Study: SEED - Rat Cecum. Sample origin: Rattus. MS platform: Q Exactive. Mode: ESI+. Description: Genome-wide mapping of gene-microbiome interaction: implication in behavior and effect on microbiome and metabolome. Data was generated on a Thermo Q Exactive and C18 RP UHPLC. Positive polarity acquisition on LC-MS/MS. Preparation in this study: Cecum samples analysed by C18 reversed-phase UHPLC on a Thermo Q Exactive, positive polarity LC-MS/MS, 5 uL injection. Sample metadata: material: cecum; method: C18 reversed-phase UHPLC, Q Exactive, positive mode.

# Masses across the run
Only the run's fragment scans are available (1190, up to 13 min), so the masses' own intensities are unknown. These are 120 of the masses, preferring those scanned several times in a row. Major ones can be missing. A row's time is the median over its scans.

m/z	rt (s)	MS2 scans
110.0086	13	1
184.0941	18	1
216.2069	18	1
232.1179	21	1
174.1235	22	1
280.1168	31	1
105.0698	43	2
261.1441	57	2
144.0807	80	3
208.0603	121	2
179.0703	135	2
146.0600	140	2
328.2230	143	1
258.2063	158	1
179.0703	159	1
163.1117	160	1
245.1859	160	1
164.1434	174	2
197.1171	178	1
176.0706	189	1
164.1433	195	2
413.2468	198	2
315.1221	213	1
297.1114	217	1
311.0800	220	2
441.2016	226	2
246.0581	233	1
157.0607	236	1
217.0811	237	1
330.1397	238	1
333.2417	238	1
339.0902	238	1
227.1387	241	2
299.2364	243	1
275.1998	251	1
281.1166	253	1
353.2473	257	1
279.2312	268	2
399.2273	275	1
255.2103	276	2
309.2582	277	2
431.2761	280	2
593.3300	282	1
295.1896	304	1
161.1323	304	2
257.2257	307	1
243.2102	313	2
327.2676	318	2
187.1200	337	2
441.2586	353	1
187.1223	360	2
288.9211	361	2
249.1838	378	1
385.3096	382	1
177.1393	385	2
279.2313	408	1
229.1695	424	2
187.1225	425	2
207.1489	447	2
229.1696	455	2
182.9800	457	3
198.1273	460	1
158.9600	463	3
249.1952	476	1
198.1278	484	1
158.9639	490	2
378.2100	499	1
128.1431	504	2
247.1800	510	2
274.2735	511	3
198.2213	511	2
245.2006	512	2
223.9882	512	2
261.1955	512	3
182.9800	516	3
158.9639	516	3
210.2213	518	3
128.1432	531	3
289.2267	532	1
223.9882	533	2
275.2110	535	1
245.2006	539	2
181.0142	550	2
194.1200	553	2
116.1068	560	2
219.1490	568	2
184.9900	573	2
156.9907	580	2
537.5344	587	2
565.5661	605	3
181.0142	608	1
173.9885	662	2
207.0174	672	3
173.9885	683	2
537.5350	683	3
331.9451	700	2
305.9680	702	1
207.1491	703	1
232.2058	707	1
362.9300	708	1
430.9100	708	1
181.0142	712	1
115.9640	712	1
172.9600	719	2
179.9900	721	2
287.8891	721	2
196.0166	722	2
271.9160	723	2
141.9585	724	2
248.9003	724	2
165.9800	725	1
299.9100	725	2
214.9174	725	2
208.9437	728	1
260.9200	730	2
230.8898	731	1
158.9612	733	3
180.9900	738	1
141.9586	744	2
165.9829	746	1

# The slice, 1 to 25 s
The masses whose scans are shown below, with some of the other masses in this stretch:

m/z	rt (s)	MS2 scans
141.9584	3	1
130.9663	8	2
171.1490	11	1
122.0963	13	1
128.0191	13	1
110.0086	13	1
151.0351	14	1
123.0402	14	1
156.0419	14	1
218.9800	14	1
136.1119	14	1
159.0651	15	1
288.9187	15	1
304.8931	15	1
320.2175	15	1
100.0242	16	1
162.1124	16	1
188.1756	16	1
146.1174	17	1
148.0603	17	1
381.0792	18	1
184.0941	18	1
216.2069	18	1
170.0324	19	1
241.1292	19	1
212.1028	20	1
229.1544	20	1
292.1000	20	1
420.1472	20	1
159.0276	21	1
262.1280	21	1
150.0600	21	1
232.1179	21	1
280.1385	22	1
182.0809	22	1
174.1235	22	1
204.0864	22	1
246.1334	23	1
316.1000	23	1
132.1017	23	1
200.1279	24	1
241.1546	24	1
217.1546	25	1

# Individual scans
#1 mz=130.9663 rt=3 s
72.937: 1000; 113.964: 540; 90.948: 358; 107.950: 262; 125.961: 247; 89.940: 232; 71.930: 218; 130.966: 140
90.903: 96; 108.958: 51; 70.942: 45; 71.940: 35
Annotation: Reads as inorganic or metal-containing ion.

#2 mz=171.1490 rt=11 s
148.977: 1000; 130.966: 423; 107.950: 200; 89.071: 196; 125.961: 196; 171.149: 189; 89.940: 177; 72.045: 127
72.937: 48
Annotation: Tentative composition C9H19N2O+. Much of the strong signal is not assigned to this ion.

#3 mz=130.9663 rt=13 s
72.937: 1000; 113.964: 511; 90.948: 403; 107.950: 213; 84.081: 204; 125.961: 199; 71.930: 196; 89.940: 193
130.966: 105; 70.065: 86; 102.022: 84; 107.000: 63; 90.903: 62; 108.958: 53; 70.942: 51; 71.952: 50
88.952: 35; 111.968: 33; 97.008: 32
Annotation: Reads as inorganic or metal-containing ion.

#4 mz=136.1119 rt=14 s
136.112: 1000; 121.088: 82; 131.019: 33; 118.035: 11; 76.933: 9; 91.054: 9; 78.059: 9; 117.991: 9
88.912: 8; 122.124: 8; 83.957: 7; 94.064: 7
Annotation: The ion is C9H14N+.
Annotated peaks:
  91.054 C7H7+
  94.064 C6H8N+
  121.088 C8H11N+•
  136.112 C9H14N+ (precursor)

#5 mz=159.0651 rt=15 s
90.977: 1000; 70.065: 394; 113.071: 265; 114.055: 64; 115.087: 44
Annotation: Reads as inorganic or metal-containing ion. This scan alone may not settle the call.

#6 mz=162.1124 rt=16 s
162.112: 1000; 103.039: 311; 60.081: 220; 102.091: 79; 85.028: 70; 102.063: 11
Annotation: The ion is C7H16NO3+.
Annotated peaks:
  60.081 C3H10N+
  85.028 C4H5O2+
  102.091 C5H12NO+
  103.039 C4H7O3+
  162.112 C7H16NO3+ (precursor)

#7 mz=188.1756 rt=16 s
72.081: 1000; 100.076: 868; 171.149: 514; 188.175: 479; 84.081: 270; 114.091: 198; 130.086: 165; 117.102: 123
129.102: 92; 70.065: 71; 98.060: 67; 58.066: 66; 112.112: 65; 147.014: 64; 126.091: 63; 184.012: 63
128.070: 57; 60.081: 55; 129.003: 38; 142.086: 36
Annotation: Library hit: N1-Acetylspermidine; C9H21N3O; [M+H]+; CC(=O)NCCCNCCCCN. Isomers are not excluded.
Annotated peaks:
  58.066 C3H8N+
  60.081 C3H10N+
  70.065 C4H8N+
  72.081 C4H10N+ from *CCCCN
  84.081 C5H10N+
  98.060 C5H8NO+
  100.076 C5H10NO+ from *CCCNC(C)=O
  112.112 C7H14N+
  114.091 C6H12NO+
  117.102 C5H13N2O+ from *NCCCNC(C)=O
  129.102 C6H13N2O+ from *CNCCCNC(C)=O
  171.149 C9H19N2O+
  188.175 C9H22N3O+ (precursor)

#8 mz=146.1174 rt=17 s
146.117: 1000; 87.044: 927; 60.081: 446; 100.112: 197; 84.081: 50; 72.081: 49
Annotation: The ion is C7H16NO2+.
Annotated peaks:
  60.081 C3H10N+
  72.081 C4H10N+
  84.081 C5H10N+
  87.044 C4H7O2+
  100.112 C6H14N+
  146.117 C7H16NO2+ (precursor)

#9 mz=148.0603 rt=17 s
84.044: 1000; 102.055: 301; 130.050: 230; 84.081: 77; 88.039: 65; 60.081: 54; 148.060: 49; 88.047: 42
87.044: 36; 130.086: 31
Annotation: glutamic acid, C5H9NO4, [M+H]+, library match (level 2). SMILES NC(CCC(=O)O)C(=O)O Regioisomers cannot be ruled out by MS2.
Annotated peaks:
  84.044 C4H6NO+
  102.055 C4H8NO2+
  130.050 C5H8NO3+
  148.060 C5H10NO4+ (precursor)

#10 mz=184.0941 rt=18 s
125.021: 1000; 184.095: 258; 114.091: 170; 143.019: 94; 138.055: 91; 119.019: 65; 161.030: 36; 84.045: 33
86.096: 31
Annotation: Tentatively Carnitine, C[N+](C)(C)CC(O)CC(=O)O (C7H15NO3, [M+Na]+).
Annotated peaks:
  114.091 C6H12NO+
  125.021 C4H6NaO3+
  184.095 C7H15NNaO3+ (precursor)
Ranked candidates for C7H16NO3 [M+Na]+:
  Carnitine, C[N+](C)(C)CC(O)CC(=O)O, p=67%
  something else, p=33%

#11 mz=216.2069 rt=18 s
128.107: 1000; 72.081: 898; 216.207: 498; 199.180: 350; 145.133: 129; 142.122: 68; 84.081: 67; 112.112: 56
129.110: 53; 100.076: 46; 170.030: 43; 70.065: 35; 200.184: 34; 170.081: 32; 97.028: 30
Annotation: Likely formula C11H25N3O ([M+H]+, ion C11H26N3O+).
Annotated peaks:
  72.081 C4H10N+
  84.081 C5H10N+
  100.076 C5H10NO+
  112.112 C7H14N+
  128.107 C7H14NO+
  142.122 C8H16NO+
  145.133 C7H17N2O+
  199.180 C11H23N2O+
  216.207 C11H26N3O+ (precursor)
Ranked candidates for C11H25N3O [M+H]+:
  CCCC(=O)NCCCNCCCCN (in silico), p=11%
  N-[3-(4-aminobutylamino)propyl]-2-methylpropanamide, CC(C)C(=O)NCCCNCCCCN (in silico), p=4%
  something else, p=85%

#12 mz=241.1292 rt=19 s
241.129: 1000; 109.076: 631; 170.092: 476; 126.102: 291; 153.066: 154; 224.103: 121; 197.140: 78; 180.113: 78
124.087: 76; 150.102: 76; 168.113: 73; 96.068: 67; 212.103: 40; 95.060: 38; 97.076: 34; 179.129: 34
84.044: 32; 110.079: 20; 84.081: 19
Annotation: Level 2: Anserine | C10H16N4O3 | [M+H]+ | Cn1cncc1CC(NC(=O)CCN)C(=O)O.
Annotated peaks:
  95.060 C5H7N2+ from *Cc1cncn1C
  97.076 C5H9N2+ from *Cc1cncn1C
  109.076 C6H9N2+
  124.087 C6H10N3+
  126.102 C6H12N3+
  150.102 C8H12N3+
  153.066 C7H9N2O2+ from *C(Cc1cncn1C)C(=O)O
  168.113 C8H14N3O+
  170.092 C7H12N3O2+ from *NC(Cc1cncn1C)C(=O)O
  179.129 C9H15N4+
  180.113 C9H14N3O+
  197.140 C9H17N4O+
  212.103 C9H14N3O3+
  224.103 C10H14N3O3+
  241.129 C10H17N4O3+ (precursor)

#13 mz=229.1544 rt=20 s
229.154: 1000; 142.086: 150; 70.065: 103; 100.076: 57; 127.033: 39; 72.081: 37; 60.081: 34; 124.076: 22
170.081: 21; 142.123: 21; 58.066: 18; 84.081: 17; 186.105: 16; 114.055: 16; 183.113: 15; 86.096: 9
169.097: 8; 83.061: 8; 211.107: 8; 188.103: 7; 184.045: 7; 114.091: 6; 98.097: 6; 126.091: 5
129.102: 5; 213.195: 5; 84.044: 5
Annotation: The ion is C11H21N2O3+.
Annotated peaks:
  58.066 C3H8N+
  60.081 C3H10N+
  70.065 C4H8N+
  72.081 C4H10N+
  83.061 C4H7N2+
  84.081 C5H10N+
  86.096 C5H12N+
  100.076 C5H10NO+
  114.055 C5H8NO2+
  114.091 C6H12NO+
  124.076 C7H10NO+
  142.086 C7H12NO2+
  142.123 C8H16NO+
  169.097 C8H13N2O2+
  170.081 C8H12NO3+
  183.113 C9H15N2O2+
  229.154 C11H21N2O3+ (precursor)

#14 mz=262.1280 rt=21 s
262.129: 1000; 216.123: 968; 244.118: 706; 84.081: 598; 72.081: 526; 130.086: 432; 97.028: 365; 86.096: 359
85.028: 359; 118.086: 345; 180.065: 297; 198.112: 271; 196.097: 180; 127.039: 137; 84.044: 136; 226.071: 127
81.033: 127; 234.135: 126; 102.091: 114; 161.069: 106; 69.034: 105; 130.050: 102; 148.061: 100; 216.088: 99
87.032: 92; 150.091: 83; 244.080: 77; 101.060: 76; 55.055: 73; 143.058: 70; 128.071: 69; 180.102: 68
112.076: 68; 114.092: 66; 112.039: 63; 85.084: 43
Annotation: The ion is C11H20NO6+.
Annotated peaks:
  55.055 C4H7+
  69.034 C4H5O+
  72.081 C4H10N+
  81.033 C5H5O+
  84.044 C4H6NO+
  84.081 C5H10N+
  85.028 C4H5O2+
  86.096 C5H12N+
  97.028 C5H5O2+
  101.060 C5H9O2+
  102.091 C5H12NO+
  112.039 C5H6NO2+
  112.076 C6H10NO+
  114.092 C6H12NO+
  118.086 C5H12NO2+
  127.039 C6H7O3+
  128.071 C6H10NO2+
  130.050 C5H8NO3+
  130.086 C6H12NO2+
  148.061 C5H10NO4+
  150.091 C9H12NO+
  180.065 C9H10NO3+
  180.102 C10H14NO2+
  196.097 C10H14NO3+
  198.112 C10H16NO3+
  216.123 C10H18NO4+
  244.118 C11H18NO5+
  262.129 C11H20NO6+ (precursor)

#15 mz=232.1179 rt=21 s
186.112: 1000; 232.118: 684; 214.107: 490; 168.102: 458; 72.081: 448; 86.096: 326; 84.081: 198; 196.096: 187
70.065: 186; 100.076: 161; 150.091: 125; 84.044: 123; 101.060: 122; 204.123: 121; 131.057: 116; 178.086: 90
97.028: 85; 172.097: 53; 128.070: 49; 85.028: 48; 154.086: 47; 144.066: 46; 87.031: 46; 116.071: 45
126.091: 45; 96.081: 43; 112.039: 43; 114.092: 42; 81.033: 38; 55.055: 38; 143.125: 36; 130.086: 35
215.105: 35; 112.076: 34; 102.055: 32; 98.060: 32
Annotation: The ion is C10H18NO5+.
Annotated peaks:
  70.065 C4H8N+
  72.081 C4H10N+
  84.044 C4H6NO+
  84.081 C5H10N+
  85.028 C4H5O2+
  86.096 C5H12N+
  96.081 C6H10N+
  97.028 C5H5O2+
  100.076 C5H10NO+
  101.060 C5H9O2+
  112.039 C5H6NO2+
  114.092 C6H12NO+
  116.071 C5H10NO2+
  126.091 C7H12NO+
  128.070 C6H10NO2+
  144.066 C6H10NO3+
  150.091 C9H12NO+
  154.086 C8H12NO2+
  168.102 C9H14NO2+
  172.097 C8H14NO3+
  178.086 C10H12NO2+
  186.112 C9H16NO3+
  196.096 C10H14NO3+
  204.123 C9H18NO4+
  214.107 C10H16NO4+
  232.118 C10H18NO5+ (precursor)
Ranked candidates:
  CC(C)C(NCC(=O)C(O)C(O)CO)C(=O)O as [M+H-H2O]+, p=8%
  CC(C)C(C(=O)O)N1CC(O)CC1C(=O)O as [M+H]+, p=5%
  something else, p=87%

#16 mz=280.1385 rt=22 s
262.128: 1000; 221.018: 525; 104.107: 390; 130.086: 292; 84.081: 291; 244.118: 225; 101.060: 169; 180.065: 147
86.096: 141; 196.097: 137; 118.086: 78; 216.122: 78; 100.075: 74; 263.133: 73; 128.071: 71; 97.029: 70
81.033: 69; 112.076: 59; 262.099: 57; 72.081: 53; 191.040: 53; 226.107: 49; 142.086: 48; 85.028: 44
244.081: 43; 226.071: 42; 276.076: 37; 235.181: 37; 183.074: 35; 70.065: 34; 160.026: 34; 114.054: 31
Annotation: Likely formula C11H21NO7 ([M+H]+, ion C11H22NO7+).
Annotated peaks:
  72.081 C4H10N+
  81.033 C5H5O+
  84.081 C5H10N+
  85.028 C4H5O2+
  86.096 C5H12N+
  97.029 C5H5O2+
  100.075 C5H10NO+
  101.060 C5H9O2+
  104.107 C5H14NO+
  112.076 C6H10NO+
  118.086 C5H12NO2+
  128.071 C6H10NO2+
  130.086 C6H12NO2+
  142.086 C7H12NO2+
  180.065 C9H10NO3+
  196.097 C10H14NO3+
  216.122 C10H18NO4+
  226.107 C11H16NO4+
  244.118 C11H18NO5+
  262.128 C11H20NO6+
Ranked candidates for C11H21NO7 [M+H]+:
  O=C(O)CCCCNCC(=O)C(O)C(O)C(O)CO, p=8%
  CC(C)C(NC(C=O)C(O)C(O)C(O)CO)C(=O)O, p=5%
  CC(C)C(NCC(=O)C(O)C(O)C(O)CO)C(=O)O, p=3%
  something else, p=84%

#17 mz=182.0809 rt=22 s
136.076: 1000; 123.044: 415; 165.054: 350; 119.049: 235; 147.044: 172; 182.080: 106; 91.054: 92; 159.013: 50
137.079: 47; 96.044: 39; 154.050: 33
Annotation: C9H11NO3, seen as [M+H]+. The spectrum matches Tyrosine, NC(Cc1ccc(O)cc1)C(=O)O (MSI level 2).
Annotated peaks:
  91.054 C7H7+
  119.049 C8H7O+
  123.044 C7H7O2+
  136.076 C8H10NO+
  147.044 C9H7O2+
  165.054 C9H9O3+
  182.080 C9H12NO3+ (precursor)

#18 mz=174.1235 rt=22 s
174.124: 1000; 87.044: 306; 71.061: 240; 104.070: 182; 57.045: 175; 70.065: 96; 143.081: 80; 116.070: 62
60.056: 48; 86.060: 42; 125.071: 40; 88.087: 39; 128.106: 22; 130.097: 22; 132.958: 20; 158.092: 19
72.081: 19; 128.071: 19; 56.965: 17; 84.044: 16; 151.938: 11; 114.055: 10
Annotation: Likely formula C7H15N3O2 ([M+H]+, ion C7H16N3O2+).
Annotated peaks:
  57.045 C2H5N2+
  70.065 C4H8N+
  71.061 C3H7N2+
  72.081 C4H10N+
  84.044 C4H6NO+
  86.060 C4H8NO+
  87.044 C4H7O2+
  88.087 C3H10N3+
  104.070 C4H10NO2+
  116.070 C5H10NO2+
  125.071 C6H9N2O+
  128.071 C6H10NO2+
  130.097 C5H12N3O+
  143.081 C6H11N2O2+
  158.092 C6H12N3O2+
  174.124 C7H16N3O2+ (precursor)
Ranked candidates for C7H15N3O2 [M+H]+:
  CN=C(NC)NCCCC(=O)O (in silico), p=21%
  something else, p=79%

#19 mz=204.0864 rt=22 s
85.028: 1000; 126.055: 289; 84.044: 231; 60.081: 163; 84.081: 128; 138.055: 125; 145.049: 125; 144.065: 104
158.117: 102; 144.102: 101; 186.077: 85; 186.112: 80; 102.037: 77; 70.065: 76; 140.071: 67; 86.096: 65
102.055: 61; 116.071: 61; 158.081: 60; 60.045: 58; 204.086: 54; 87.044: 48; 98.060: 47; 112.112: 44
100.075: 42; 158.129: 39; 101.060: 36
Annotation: The ion is C8H14NO5+.
Annotated peaks:
  60.045 C2H6NO+
  60.081 C3H10N+
  70.065 C4H8N+
  84.044 C4H6NO+
  84.081 C5H10N+
  85.028 C4H5O2+
  86.096 C5H12N+
  87.044 C4H7O2+
  98.060 C5H8NO+
  100.075 C5H10NO+
  102.055 C4H8NO2+
  116.071 C5H10NO2+
  126.055 C6H8NO2+
  138.055 C7H8NO2+
  140.071 C7H10NO2+
  144.065 C6H10NO3+
  145.049 C6H9O4+
  158.081 C7H12NO3+
  186.077 C8H12NO4+
  204.086 C8H14NO5+ (precursor)

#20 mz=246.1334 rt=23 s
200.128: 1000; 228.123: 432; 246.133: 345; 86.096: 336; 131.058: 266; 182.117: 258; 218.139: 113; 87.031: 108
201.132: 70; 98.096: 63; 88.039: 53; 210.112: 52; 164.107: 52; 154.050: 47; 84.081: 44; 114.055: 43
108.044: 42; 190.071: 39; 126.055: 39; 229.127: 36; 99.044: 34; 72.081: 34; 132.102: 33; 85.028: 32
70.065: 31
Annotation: The ion is C11H20NO5+.
Annotated peaks:
  84.081 C5H10N+
  86.096 C5H12N+
  88.039 C3H6NO2+
  98.096 C6H12N+
  108.044 C6H6NO+
  114.055 C5H8NO2+
  164.107 C10H14NO+
  182.117 C10H16NO2+
  200.128 C10H18NO3+
  210.112 C11H16NO3+
  218.139 C10H20NO4+
  228.123 C11H18NO4+
  246.133 C11H20NO5+ (precursor)

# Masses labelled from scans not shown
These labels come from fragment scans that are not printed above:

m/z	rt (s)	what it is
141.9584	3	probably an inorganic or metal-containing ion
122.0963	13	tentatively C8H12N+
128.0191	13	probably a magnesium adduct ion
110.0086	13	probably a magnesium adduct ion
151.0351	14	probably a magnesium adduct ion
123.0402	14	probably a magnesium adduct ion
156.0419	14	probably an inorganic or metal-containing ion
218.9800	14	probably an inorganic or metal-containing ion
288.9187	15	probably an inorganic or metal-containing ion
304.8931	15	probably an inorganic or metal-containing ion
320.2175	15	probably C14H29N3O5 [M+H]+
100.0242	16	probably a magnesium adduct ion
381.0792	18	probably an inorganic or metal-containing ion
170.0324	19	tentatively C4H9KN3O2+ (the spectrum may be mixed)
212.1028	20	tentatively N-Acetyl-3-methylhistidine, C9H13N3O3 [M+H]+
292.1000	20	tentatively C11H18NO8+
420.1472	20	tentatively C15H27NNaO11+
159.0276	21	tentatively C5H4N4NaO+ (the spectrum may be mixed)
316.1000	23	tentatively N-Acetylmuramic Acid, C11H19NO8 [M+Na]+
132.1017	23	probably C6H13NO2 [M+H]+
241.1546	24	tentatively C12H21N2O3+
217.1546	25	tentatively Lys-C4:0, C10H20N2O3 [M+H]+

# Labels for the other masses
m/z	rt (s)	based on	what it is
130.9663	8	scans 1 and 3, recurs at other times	probably an inorganic or metal-containing ion (perhaps background, or a peak's tail)
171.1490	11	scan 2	tentatively C9H19N2O+ (the spectrum may be mixed)
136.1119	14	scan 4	C9H14N+
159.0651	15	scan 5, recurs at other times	probably an inorganic or metal-containing ion (perhaps background, or a peak's tail)
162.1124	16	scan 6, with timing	probably [M+H]+ of the molecule that gives 184.0941 (tentatively Carnitine)
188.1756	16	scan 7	putatively N1-Acetylspermidine, C9H21N3O [M+H]+
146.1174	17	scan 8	C7H16NO2+
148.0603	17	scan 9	putatively glutamic acid, C5H9NO4 [M+H]+
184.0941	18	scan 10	tentatively Carnitine, C7H15NO3 [M+Na]+
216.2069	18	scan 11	probably C11H25N3O [M+H]+
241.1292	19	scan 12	putatively Anserine, C10H16N4O3 [M+H]+
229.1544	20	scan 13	C11H21N2O3+
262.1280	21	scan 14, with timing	probably [M+H-H2O]+ of the molecule that gives 280.1385 (C11H21NO7)
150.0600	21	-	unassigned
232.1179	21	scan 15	C10H18NO5+
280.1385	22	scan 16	probably C11H21NO7 [M+H]+
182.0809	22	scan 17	putatively Tyrosine, C9H11NO3 [M+H]+
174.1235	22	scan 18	probably C7H15N3O2 [M+H]+
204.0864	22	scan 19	C8H14NO5+
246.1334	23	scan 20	C11H20NO5+
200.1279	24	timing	probably [M+H-NH3]+ of the molecule that gives 217.1546 (tentatively Lys-C4:0)

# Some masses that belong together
- At 18 s, 2 masses probably come from one molecule, tentatively Carnitine (C7H15NO3): 184.0941 [M+Na]+ and 162.1124 [M+H]+.
- At 22 s, 2 masses probably come from one molecule, C11H21NO7: 280.1385 [M+H]+ and 262.1280 [M+H-H2O]+.
- At 25 s, 2 masses probably come from one molecule, tentatively Lys-C4:0 (C10H20N2O3): 217.1546 [M+H]+ and 200.1279 [M+H-NH3]+.